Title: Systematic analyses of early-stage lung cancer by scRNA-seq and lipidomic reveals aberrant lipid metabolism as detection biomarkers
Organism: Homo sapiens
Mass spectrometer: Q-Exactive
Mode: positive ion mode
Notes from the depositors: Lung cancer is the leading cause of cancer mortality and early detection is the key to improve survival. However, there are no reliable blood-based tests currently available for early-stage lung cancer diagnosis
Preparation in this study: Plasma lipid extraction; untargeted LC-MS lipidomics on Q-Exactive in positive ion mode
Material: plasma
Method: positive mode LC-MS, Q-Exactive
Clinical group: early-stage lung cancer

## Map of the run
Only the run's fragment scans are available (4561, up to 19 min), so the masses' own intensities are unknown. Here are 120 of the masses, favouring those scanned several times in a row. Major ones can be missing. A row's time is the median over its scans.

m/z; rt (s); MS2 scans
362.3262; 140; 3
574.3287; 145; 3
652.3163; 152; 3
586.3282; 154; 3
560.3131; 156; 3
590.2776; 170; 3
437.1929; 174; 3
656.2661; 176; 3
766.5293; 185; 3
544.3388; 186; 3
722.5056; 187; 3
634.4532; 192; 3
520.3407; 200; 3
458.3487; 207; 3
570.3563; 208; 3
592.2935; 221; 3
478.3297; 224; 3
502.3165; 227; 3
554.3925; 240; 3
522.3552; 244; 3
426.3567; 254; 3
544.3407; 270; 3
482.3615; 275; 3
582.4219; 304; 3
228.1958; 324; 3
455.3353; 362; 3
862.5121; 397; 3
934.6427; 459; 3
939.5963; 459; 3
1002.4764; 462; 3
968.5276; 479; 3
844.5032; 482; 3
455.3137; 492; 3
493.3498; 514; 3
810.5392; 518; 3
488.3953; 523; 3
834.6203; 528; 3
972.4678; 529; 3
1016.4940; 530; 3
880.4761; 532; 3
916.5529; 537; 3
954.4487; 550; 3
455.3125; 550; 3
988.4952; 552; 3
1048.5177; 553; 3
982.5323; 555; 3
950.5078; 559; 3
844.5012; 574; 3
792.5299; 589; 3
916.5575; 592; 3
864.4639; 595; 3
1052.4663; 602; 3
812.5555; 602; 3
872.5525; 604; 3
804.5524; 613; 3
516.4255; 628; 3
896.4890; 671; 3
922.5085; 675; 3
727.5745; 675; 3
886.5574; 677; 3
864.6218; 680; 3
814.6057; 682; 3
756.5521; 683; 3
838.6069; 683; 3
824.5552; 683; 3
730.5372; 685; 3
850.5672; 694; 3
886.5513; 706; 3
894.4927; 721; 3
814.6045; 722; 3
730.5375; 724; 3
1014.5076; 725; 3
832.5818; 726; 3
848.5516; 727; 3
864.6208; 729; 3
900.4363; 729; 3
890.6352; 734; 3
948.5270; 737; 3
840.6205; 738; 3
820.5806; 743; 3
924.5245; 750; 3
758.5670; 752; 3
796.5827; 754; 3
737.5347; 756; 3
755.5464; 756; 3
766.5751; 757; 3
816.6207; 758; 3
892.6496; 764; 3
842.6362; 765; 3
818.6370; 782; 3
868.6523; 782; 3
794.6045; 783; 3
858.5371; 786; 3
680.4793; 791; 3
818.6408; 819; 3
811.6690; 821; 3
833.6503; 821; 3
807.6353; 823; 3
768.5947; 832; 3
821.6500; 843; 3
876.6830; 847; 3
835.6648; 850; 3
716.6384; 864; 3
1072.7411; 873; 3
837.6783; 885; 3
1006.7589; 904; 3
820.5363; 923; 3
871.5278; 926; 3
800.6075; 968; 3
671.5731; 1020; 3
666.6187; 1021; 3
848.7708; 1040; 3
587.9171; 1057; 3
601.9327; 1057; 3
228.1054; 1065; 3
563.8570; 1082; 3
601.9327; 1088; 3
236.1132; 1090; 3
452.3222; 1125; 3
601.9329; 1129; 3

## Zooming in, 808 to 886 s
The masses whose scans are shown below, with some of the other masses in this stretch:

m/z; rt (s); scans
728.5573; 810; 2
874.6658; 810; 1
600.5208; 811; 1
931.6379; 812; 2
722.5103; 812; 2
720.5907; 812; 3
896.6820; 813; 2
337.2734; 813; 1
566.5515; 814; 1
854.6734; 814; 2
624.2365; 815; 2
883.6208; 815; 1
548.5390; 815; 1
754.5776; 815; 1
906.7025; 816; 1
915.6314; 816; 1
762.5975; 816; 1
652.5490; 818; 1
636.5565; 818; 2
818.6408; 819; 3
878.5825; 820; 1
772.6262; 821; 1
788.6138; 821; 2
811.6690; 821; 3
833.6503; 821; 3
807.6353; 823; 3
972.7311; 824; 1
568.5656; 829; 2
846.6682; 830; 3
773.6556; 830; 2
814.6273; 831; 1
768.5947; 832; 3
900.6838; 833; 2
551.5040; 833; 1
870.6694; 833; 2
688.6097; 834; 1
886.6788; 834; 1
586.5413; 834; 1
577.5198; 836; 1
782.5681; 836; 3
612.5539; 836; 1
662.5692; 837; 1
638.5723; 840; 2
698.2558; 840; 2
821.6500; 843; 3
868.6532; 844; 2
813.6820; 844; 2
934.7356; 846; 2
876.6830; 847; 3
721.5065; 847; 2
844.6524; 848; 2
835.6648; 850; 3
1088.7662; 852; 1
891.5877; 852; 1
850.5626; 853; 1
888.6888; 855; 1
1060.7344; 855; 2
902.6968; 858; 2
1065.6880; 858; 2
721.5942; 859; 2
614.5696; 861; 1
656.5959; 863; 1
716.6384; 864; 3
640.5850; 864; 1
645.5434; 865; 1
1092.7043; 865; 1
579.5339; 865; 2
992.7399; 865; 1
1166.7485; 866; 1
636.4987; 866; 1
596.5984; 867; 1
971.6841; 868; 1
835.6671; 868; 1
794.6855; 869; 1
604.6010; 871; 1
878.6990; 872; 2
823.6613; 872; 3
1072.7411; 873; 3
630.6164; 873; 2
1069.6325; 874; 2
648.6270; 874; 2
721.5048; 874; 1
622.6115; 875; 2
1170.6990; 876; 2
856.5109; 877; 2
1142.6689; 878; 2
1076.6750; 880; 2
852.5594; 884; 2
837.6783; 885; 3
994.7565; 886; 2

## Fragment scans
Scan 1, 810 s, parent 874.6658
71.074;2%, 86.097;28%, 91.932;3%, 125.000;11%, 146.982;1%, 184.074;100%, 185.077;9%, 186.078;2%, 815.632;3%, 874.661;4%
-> [M+H]+ of PC O-44:7, C52H92NO7P (rule-based lipid annotation).
Peak formulas, by exact mass: 86.097 C5H12N+; 125.000 C2H6O4P+; 184.074 C5H15NO4P+

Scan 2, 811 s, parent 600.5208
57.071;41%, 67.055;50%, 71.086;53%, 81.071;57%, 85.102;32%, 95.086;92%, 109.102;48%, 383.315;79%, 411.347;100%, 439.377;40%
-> triacylglycerol; TG 32:0; C35H66O6; [M+NH4]+.
Peak formulas, by exact mass: 57.071 C4H9+; 67.055 C5H7+; 71.086 C5H11+; 81.071 C6H9+; 85.102 C6H13+; 95.086 C7H11+; 109.102 C8H13+; 383.315 C23H43O4+; 411.347 C25H47O4+; 439.377 C27H51O4+

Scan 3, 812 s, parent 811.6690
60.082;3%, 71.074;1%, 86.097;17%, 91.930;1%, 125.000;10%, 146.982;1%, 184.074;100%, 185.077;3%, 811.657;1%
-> Level 3: SM 42:3;O2 | C47H91N2O6P | [M+H]+.
Peak formulas, by exact mass: 86.097 C5H12N+; 125.000 C2H6O4P+; 184.074 C5H15NO4P+

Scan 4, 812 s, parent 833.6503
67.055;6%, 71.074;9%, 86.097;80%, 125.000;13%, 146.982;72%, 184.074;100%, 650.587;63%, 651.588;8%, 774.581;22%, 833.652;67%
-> Comes out with scan 3, and together they fit one molecule, C47H91N2O6P, as [M+H]+ there and [M+Na]+ here. So this ion is probably C47H91N2NaO6P+.
Peak formulas, by exact mass: 67.055 C5H7+; 86.097 C5H12N+; 774.581 C44H82NNaO6P+; 833.652 precursor

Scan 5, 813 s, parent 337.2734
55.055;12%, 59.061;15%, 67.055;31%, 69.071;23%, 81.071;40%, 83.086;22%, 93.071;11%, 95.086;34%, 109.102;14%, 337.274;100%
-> Ion formula C21H37O3+; adduct and structure open. Possibly formed in the source. (p = 1.00).
Peak formulas, by exact mass: 55.055 C4H7+; 67.055 C5H7+; 69.071 C5H9+; 81.071 C6H9+; 83.086 C6H11+; 93.071 C7H9+; 95.086 C7H11+; 109.102 C8H13+; 337.274 precursor

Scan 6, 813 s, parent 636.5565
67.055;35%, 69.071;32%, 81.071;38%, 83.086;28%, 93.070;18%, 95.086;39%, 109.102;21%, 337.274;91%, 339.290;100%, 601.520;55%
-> [M+NH4]+ of DG 18:1_18:2, C39H70O5 (rule-based lipid annotation). Chain lengths come from the fragments; sn-positions and double-bond positions are open.
Peak formulas, by exact mass: 67.055 C5H7+; 69.071 C5H9+; 81.071 C6H9+; 83.086 C6H11+; 93.070 C7H9+; 95.086 C7H11+; 109.102 C8H13+; 337.274 C21H37O3+; 339.290 C21H39O3+; 601.520 C39H69O4+

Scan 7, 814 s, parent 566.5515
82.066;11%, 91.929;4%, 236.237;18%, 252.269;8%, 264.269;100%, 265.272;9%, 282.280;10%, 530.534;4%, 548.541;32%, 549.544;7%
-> Lipid: Cer 18:1;O2/18:0 (C36H71NO3, [M+H]+).
Peak formulas, by exact mass: 82.066 C5H8N+; 236.237 C16H30N+; 252.269 C17H34N+; 264.269 C18H34N+; 282.280 C18H36NO+; 530.534 C36H68NO+; 548.541 C36H70NO2+

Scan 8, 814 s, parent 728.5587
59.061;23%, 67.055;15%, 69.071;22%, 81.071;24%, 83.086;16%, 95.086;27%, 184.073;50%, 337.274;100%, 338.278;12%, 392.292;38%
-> Ion formula C41H79NO7P+; adduct and structure open. (p = 0.99). Likely class: Glycerophospholipids.
Peak formulas, by exact mass: 67.055 C5H7+; 69.071 C5H9+; 81.071 C6H9+; 83.086 C6H11+; 95.086 C7H11+; 184.073 C5H15NO4P+; 337.274 C21H37O3+; 392.292 C20H43NO4P+

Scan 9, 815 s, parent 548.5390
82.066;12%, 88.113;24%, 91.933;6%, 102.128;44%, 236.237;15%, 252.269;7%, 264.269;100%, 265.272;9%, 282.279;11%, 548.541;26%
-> Elutes with scan 7, and together they fit one molecule, C36H71NO3, as [M+H]+ there and [M+H-H2O]+ here. The ion is then C36H70NO2+.
Peak formulas, by exact mass: 82.066 C5H8N+; 88.113 C5H14N+; 102.128 C6H16N+; 236.237 C16H30N+; 252.269 C17H34N+; 264.269 C18H34N+; 282.279 C18H36NO+; 548.541 precursor

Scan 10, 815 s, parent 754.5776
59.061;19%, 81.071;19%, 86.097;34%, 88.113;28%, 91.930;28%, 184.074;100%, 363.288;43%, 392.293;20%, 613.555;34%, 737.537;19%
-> Ion formula C43H81NO7P+; adduct and structure open. (p = 0.97). Likely class: Glycerophospholipids.
Peak formulas, by exact mass: 81.071 C6H9+; 86.097 C5H12N+; 88.113 C5H14N+; 184.074 C5H15NO4P+; 363.288 C23H39O3+; 392.293 C20H43NO4P+; 613.555 C41H73O3+

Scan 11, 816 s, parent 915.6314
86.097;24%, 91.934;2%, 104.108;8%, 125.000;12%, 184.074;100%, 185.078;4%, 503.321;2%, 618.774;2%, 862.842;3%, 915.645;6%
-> Low-mass fragments fit 104.108 C5H14NO+, 86.097 C5H12N+. No confident formula. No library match.

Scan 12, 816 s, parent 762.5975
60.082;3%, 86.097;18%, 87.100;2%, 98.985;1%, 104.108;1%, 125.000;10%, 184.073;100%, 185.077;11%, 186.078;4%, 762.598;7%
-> phosphatidylcholine; PC 34:0; C42H84NO8P; [M+H]+.
Peak formulas, by exact mass: 86.097 C5H12N+; 125.000 C2H6O4P+; 184.073 C5H15NO4P+; 762.598 precursor

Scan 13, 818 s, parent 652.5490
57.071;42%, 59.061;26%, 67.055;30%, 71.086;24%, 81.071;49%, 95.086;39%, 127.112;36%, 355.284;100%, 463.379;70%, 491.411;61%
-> triacylglycerol; TG 36:2; C39H70O6; [M+NH4]+.
Peak formulas, by exact mass: 57.071 C4H9+; 67.055 C5H7+; 71.086 C5H11+; 81.071 C6H9+; 95.086 C7H11+; 127.112 C8H15O+; 355.284 C21H39O4+; 463.379 C29H51O4+; 491.411 C31H55O4+

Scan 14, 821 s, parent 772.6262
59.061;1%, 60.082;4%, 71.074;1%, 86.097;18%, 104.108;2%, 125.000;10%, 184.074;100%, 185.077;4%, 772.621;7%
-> [M+H]+ of PC O-36:2, C44H86NO7P. (p = 0.99).
Peak formulas, by exact mass: 60.082 C3H10N+; 86.097 C5H12N+; 125.000 C2H6O4P+; 184.074 C5H15NO4P+; 772.621 precursor

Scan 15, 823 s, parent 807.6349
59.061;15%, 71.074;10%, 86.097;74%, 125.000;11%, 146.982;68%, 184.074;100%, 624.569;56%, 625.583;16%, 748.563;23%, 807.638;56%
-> Ion formula C45H89N2NaO6P+; adduct and structure open. (p = 0.99). Likely class: Sphingolipids.
Peak formulas, by exact mass: 59.061 C2H7N2+; 86.097 C5H12N+; 748.563 C42H80NNaO6P+; 807.638 precursor

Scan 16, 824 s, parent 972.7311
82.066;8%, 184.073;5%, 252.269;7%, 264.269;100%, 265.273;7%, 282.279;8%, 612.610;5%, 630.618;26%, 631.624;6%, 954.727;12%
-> Likely formula C54H101NO13 ([M+H]+, ion C54H102NO13+). (p = 0.99). Likely class: Sphingolipids.
Peak formulas, by exact mass: 82.066 C5H8N+; 252.269 C17H34N+; 264.269 C18H34N+; 282.279 C18H36NO+; 612.610 C42H78NO+; 630.618 C42H80NO2+; 954.727 C54H100NO12+

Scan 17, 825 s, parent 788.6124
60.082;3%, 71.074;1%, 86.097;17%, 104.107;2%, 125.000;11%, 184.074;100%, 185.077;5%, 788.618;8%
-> Level 3: PC 36:1 | C44H86NO8P | [M+H]+.
Peak formulas, by exact mass: 86.097 C5H12N+; 125.000 C2H6O4P+; 184.074 C5H15NO4P+; 788.618 precursor

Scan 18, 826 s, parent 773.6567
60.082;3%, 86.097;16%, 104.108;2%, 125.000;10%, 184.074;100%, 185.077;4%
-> Lipid: SM 39:1;O2 (C44H89N2O6P, [M+H]+). Sum composition; the individual chains are not resolved.
Peak formulas, by exact mass: 86.097 C5H12N+; 184.074 C5H15NO4P+

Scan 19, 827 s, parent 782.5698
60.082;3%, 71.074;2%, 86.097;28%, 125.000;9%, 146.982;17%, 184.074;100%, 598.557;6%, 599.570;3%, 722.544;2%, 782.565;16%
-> Ion formula C42H82NNaO8P+; adduct and structure open. (p = 0.95). Likely class: Glycerophospholipids.
Peak formulas, by exact mass: 86.097 C5H12N+; 146.982 C2H5NaO4P+; 782.565 precursor

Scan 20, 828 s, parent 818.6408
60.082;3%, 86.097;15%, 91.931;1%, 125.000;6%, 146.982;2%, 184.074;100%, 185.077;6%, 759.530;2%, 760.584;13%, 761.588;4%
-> Ion formula C47H90NNaO6P+; adduct and structure open. This ion alone may not settle the call. (p = 0.98).
Peak formulas, by exact mass: 86.097 C5H12N+

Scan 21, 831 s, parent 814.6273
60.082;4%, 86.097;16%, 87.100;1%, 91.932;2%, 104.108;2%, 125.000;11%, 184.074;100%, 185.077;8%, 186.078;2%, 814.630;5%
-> Level 3: PC 38:2 | C46H88NO8P | [M+H]+.
Peak formulas, by exact mass: 60.082 C3H10N+; 86.097 C5H12N+; 125.000 C2H6O4P+; 184.074 C5H15NO4P+; 814.630 precursor

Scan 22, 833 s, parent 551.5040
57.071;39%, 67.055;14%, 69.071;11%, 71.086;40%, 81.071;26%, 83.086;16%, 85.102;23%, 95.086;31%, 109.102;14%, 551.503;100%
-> Ion formula C35H67O4+; adduct and structure open. (p = 1.00). Likely class: Glycerolipids.
Peak formulas, by exact mass: 57.071 C4H9+; 67.055 C5H7+; 69.071 C5H9+; 71.086 C5H11+; 81.071 C6H9+; 83.086 C6H11+; 85.102 C6H13+; 95.086 C7H11+; 109.102 C8H13+; 551.503 precursor

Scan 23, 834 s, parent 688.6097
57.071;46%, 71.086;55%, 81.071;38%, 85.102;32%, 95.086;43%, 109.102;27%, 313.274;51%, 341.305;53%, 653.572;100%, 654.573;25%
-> Likely formula C40H78O7 ([M+NH4]+, ion C40H82NO7+). (p = 1.00). Likely class: Glycerolipids.
Ranked candidates for C40H78O7 [M+NH4]+: CCCCCCCCCCCCCCCCCC(=O)OCC(O)COCC(O)COC(=O)CCCCCCCCCCCCCCC (in silico): 0.11; CCCCCCCCCCCCCCCCCC(=O)OCC(COC(=O)CCCCCCCCCCCCCCC)OCC(O)CO: 0.08; CCCCCCCCCCCCCCCCCC(=O)OCC(CO)OC(CO)COC(=O)CCCCCCCCCCCCCCC: 0.06; something else: 0.75
Peak formulas, by exact mass: 57.071 C4H9+; 71.086 C5H11+; 81.071 C6H9+; 85.102 C6H13+; 95.086 C7H11+; 109.102 C8H13+; 313.274 C19H37O3+; 341.305 C21H41O3+; 653.572 C40H77O6+

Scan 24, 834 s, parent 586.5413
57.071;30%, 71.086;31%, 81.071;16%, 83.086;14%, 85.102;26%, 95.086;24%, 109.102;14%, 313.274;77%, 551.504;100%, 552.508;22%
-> Level 3: DG 16:0_16:0 | C35H68O5 | [M+NH4]+.
Peak formulas, by exact mass: 57.071 C4H9+; 71.086 C5H11+; 81.071 C6H9+; 83.086 C6H11+; 85.102 C6H13+; 95.086 C7H11+; 109.102 C8H13+; 313.274 C19H37O3+; 551.504 C35H67O4+

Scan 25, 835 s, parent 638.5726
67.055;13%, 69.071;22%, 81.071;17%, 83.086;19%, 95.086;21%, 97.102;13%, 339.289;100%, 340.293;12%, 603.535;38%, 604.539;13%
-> diacylglycerol; DG 18:1_18:1; C39H72O5; [M+NH4]+.
Peak formulas, by exact mass: 67.055 C5H7+; 69.071 C5H9+; 81.071 C6H9+; 83.086 C6H11+; 95.086 C7H11+; 97.102 C7H13+; 339.289 C21H39O3+; 603.535 C39H71O4+

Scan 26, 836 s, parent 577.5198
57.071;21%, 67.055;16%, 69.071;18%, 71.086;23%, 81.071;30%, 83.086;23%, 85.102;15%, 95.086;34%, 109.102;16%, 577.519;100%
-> Ion formula C37H69O4+; adduct and structure open. (p = 1.00). Likely class: Glycerolipids.
Peak formulas, by exact mass: 57.071 C4H9+; 67.055 C5H7+; 69.071 C5H9+; 71.086 C5H11+; 81.071 C6H9+; 83.086 C6H11+; 85.102 C6H13+; 95.086 C7H11+; 109.102 C8H13+; 577.519 precursor

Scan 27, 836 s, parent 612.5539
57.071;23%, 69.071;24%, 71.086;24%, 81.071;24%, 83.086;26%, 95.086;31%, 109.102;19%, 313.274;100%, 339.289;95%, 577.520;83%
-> The fragments point to diacylglycerol: DG 16:0_18:1, C37H70O5, [M+NH4]+.
Peak formulas, by exact mass: 57.071 C4H9+; 69.071 C5H9+; 71.086 C5H11+; 81.071 C6H9+; 83.086 C6H11+; 95.086 C7H11+; 109.102 C8H13+; 313.274 C19H37O3+; 339.289 C21H39O3+; 577.520 C37H69O4+

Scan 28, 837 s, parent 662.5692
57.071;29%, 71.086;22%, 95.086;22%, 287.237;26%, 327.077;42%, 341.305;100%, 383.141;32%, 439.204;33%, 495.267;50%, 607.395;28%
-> Lipid: DG 18:0_20:4 (C41H72O5, [M+NH4]+).
Peak formulas, by exact mass: 57.071 C4H9+; 71.086 C5H11+; 95.086 C7H11+; 287.237 C20H31O+; 341.305 C21H41O3+

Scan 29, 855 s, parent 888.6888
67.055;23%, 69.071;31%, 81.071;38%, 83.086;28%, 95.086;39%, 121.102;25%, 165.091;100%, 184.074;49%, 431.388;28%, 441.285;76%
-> Low-mass fragments fit 121.102 C9H13+, 95.086 C7H11+, 83.086 C6H11+, 81.071 C6H9+, 69.071 C5H9+, 67.055 C5H7+. No confident formula. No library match.

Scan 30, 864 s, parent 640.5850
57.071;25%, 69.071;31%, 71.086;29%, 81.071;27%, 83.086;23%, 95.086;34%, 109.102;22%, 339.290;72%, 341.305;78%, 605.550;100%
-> DG 18:0_18:1, C39H74O5, [M+NH4]+; diacylglycerol by its class-specific fragments.
Peak formulas, by exact mass: 57.071 C4H9+; 69.071 C5H9+; 71.086 C5H11+; 81.071 C6H9+; 83.086 C6H11+; 95.086 C7H11+; 109.102 C8H13+; 339.290 C21H39O3+; 341.305 C21H41O3+; 605.550 C39H73O4+

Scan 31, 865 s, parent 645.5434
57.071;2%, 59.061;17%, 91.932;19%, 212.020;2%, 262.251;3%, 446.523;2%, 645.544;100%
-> Comes out with scan 30, and the two masses fit one molecule, C39H74O5, as [M+NH4]+ there and [M+Na]+ here. The ion is then C39H74NaO5+.

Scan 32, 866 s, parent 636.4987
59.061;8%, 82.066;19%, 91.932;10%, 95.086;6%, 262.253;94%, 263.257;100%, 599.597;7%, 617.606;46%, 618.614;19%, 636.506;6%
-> Low-mass fragments fit 95.086 C7H11+, 82.066 C5H8N+, 59.061 C2H7N2+. No confident formula. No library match.

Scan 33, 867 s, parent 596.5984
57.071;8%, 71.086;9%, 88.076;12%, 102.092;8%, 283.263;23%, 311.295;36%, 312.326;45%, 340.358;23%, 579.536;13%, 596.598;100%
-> Ion formula C38H78NO3+; adduct and structure open. (p = 1.00).
Peak formulas, by exact mass: 57.071 C4H9+; 71.086 C5H11+; 283.263 C18H35O2+; 311.295 C20H39O2+; 312.326 C20H42NO+; 340.358 C22H46NO+; 596.598 precursor

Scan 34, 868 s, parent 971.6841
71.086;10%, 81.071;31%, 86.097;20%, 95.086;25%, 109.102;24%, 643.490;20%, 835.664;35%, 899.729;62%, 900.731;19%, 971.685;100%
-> Low-mass fragments fit 109.102 C8H13+, 95.086 C7H11+, 86.097 C5H12N+, 81.071 C6H9+, 71.086 C5H11+. No confident formula. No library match.

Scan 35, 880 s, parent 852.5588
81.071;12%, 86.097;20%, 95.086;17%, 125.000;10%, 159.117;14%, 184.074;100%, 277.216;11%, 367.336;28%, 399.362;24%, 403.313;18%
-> PC 42:11, C50H78NO8P, [M+H]+; phosphatidylcholine by its class-specific fragments.
Peak formulas, by exact mass: 81.071 C6H9+; 86.097 C5H12N+; 95.086 C7H11+; 125.000 C2H6O4P+; 159.117 C12H15+; 184.074 C5H15NO4P+; 277.216 C18H29O2+; 367.336 C27H43+; 399.362 C28H47O+

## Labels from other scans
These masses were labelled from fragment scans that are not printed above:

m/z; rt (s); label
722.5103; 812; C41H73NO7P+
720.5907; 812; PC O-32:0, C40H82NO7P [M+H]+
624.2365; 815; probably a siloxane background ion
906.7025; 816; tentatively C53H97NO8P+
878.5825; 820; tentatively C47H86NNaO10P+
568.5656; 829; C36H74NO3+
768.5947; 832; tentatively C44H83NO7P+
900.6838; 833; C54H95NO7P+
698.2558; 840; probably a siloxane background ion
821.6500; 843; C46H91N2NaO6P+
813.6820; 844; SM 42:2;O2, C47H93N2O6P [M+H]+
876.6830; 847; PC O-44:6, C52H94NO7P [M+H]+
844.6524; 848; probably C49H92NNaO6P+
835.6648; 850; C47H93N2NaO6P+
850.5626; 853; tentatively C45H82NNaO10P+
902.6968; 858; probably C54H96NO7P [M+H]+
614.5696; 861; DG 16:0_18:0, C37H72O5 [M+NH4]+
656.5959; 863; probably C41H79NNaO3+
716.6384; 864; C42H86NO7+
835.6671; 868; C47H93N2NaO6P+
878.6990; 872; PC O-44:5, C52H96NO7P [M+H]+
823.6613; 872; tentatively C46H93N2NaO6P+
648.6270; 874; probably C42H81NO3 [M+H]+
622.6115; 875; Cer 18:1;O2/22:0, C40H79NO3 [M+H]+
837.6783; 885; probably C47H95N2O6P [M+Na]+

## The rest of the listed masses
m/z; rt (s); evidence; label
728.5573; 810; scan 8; C41H79NO7P+
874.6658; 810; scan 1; PC O-44:7, C52H92NO7P [M+H]+
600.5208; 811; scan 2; TG 32:0, C35H66O6 [M+NH4]+
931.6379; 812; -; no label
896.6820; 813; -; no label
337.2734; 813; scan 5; C21H37O3+
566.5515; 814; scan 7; Cer 18:1;O2/18:0, C36H71NO3 [M+H]+
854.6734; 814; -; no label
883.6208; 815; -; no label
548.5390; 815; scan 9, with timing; probably [M+H-H2O]+ of the molecule that gives 566.5515 (Cer 18:1;O2/18:0)
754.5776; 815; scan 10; C43H81NO7P+
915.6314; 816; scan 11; no label
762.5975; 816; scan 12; PC 34:0, C42H84NO8P [M+H]+
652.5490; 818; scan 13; TG 36:2, C39H70O6 [M+NH4]+
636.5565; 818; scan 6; DG 18:1_18:2, C39H70O5 [M+NH4]+
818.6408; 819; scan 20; probably C47H90NNaO6P+
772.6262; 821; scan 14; PC O-36:2, C44H86NO7P [M+H]+
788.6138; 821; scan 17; PC 36:1, C44H86NO8P [M+H]+
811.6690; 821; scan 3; SM 42:3;O2, C47H91N2O6P [M+H]+
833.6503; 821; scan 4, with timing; probably [M+Na]+ of the molecule that gives 811.6690 (SM 42:3;O2)
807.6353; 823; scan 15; C45H89N2NaO6P+
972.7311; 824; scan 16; probably C54H101NO13 [M+H]+
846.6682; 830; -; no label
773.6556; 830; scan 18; SM 39:1;O2, C44H89N2O6P [M+H]+
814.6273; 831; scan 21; PC 38:2, C46H88NO8P [M+H]+
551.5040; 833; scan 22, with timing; probably [M+H-H2O]+ of the molecule that gives 586.5413 (DG 16:0_16:0)
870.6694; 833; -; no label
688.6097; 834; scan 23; probably C40H78O7 [M+NH4]+
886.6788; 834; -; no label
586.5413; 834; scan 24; DG 16:0_16:0, C35H68O5 [M+NH4]+
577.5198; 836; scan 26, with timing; probably [M+H-H2O]+ of the molecule that gives 612.5539 (DG 16:0_18:1)
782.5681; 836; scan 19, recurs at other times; C42H82NNaO8P+ (perhaps background, or a peak's tail)
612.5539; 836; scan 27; DG 16:0_18:1, C37H70O5 [M+NH4]+
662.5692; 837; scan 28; DG 18:0_20:4, C41H72O5 [M+NH4]+
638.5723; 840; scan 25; DG 18:1_18:1, C39H72O5 [M+NH4]+
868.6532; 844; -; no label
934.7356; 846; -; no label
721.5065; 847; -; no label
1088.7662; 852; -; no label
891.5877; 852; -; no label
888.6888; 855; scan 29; no label
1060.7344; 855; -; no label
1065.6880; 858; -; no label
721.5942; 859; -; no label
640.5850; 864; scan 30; DG 18:0_18:1, C39H74O5 [M+NH4]+
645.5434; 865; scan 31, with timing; probably [M+Na]+ of the molecule that gives 640.5850 (DG 18:0_18:1)
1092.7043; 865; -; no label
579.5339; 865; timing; probably [M+H-H2O]+ of the molecule that gives 614.5696 (DG 16:0_18:0)
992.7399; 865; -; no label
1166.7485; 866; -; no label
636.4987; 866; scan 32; no label
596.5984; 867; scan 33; C38H78NO3+
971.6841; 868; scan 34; no label
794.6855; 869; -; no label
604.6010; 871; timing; probably [M+H-H2O]+ of the molecule that gives 622.6115 (Cer 18:1;O2/22:0)
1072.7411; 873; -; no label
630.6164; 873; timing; probably [M+H-H2O]+ of the molecule that gives 648.6270 (C42H81NO3)
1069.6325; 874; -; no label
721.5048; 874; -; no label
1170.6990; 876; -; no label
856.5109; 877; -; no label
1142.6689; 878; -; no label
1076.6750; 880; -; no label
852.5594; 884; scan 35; PC 42:11, C50H78NO8P [M+H]+
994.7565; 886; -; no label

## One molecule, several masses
- At 814 s, 2 masses probably come from one molecule, Cer 18:1;O2/18:0 (C36H71NO3): 566.5515 [M+H]+ and 548.5390 [M+H-H2O]+.
- At 821 s, 2 masses probably come from one molecule, SM 42:3;O2 (C47H91N2O6P): 811.6690 [M+H]+ and 833.6503 [M+Na]+.
- At 834 s, 2 masses probably come from one molecule, DG 16:0_16:0 (C35H68O5): 586.5413 [M+NH4]+ and 551.5040 [M+H-H2O]+.
- At 836 s, 2 masses probably come from one molecule, DG 16:0_18:1 (C37H70O5): 612.5539 [M+NH4]+ and 577.5198 [M+H-H2O]+.
- At 861 s, 2 masses probably come from one molecule, DG 16:0_18:0 (C37H72O5): 614.5696 [M+NH4]+ and 579.5339 [M+H-H2O]+.
- At 864 s, 2 masses probably come from one molecule, DG 18:0_18:1 (C39H74O5): 640.5850 [M+NH4]+ and 645.5434 [M+Na]+.
- At 874 s, 2 masses probably come from one molecule, C42H81NO3: 648.6270 [M+H]+ and 630.6164 [M+H-H2O]+.
- At 875 s, 2 masses probably come from one molecule, Cer 18:1;O2/22:0 (C40H79NO3): 622.6115 [M+H]+ and 604.6010 [M+H-H2O]+.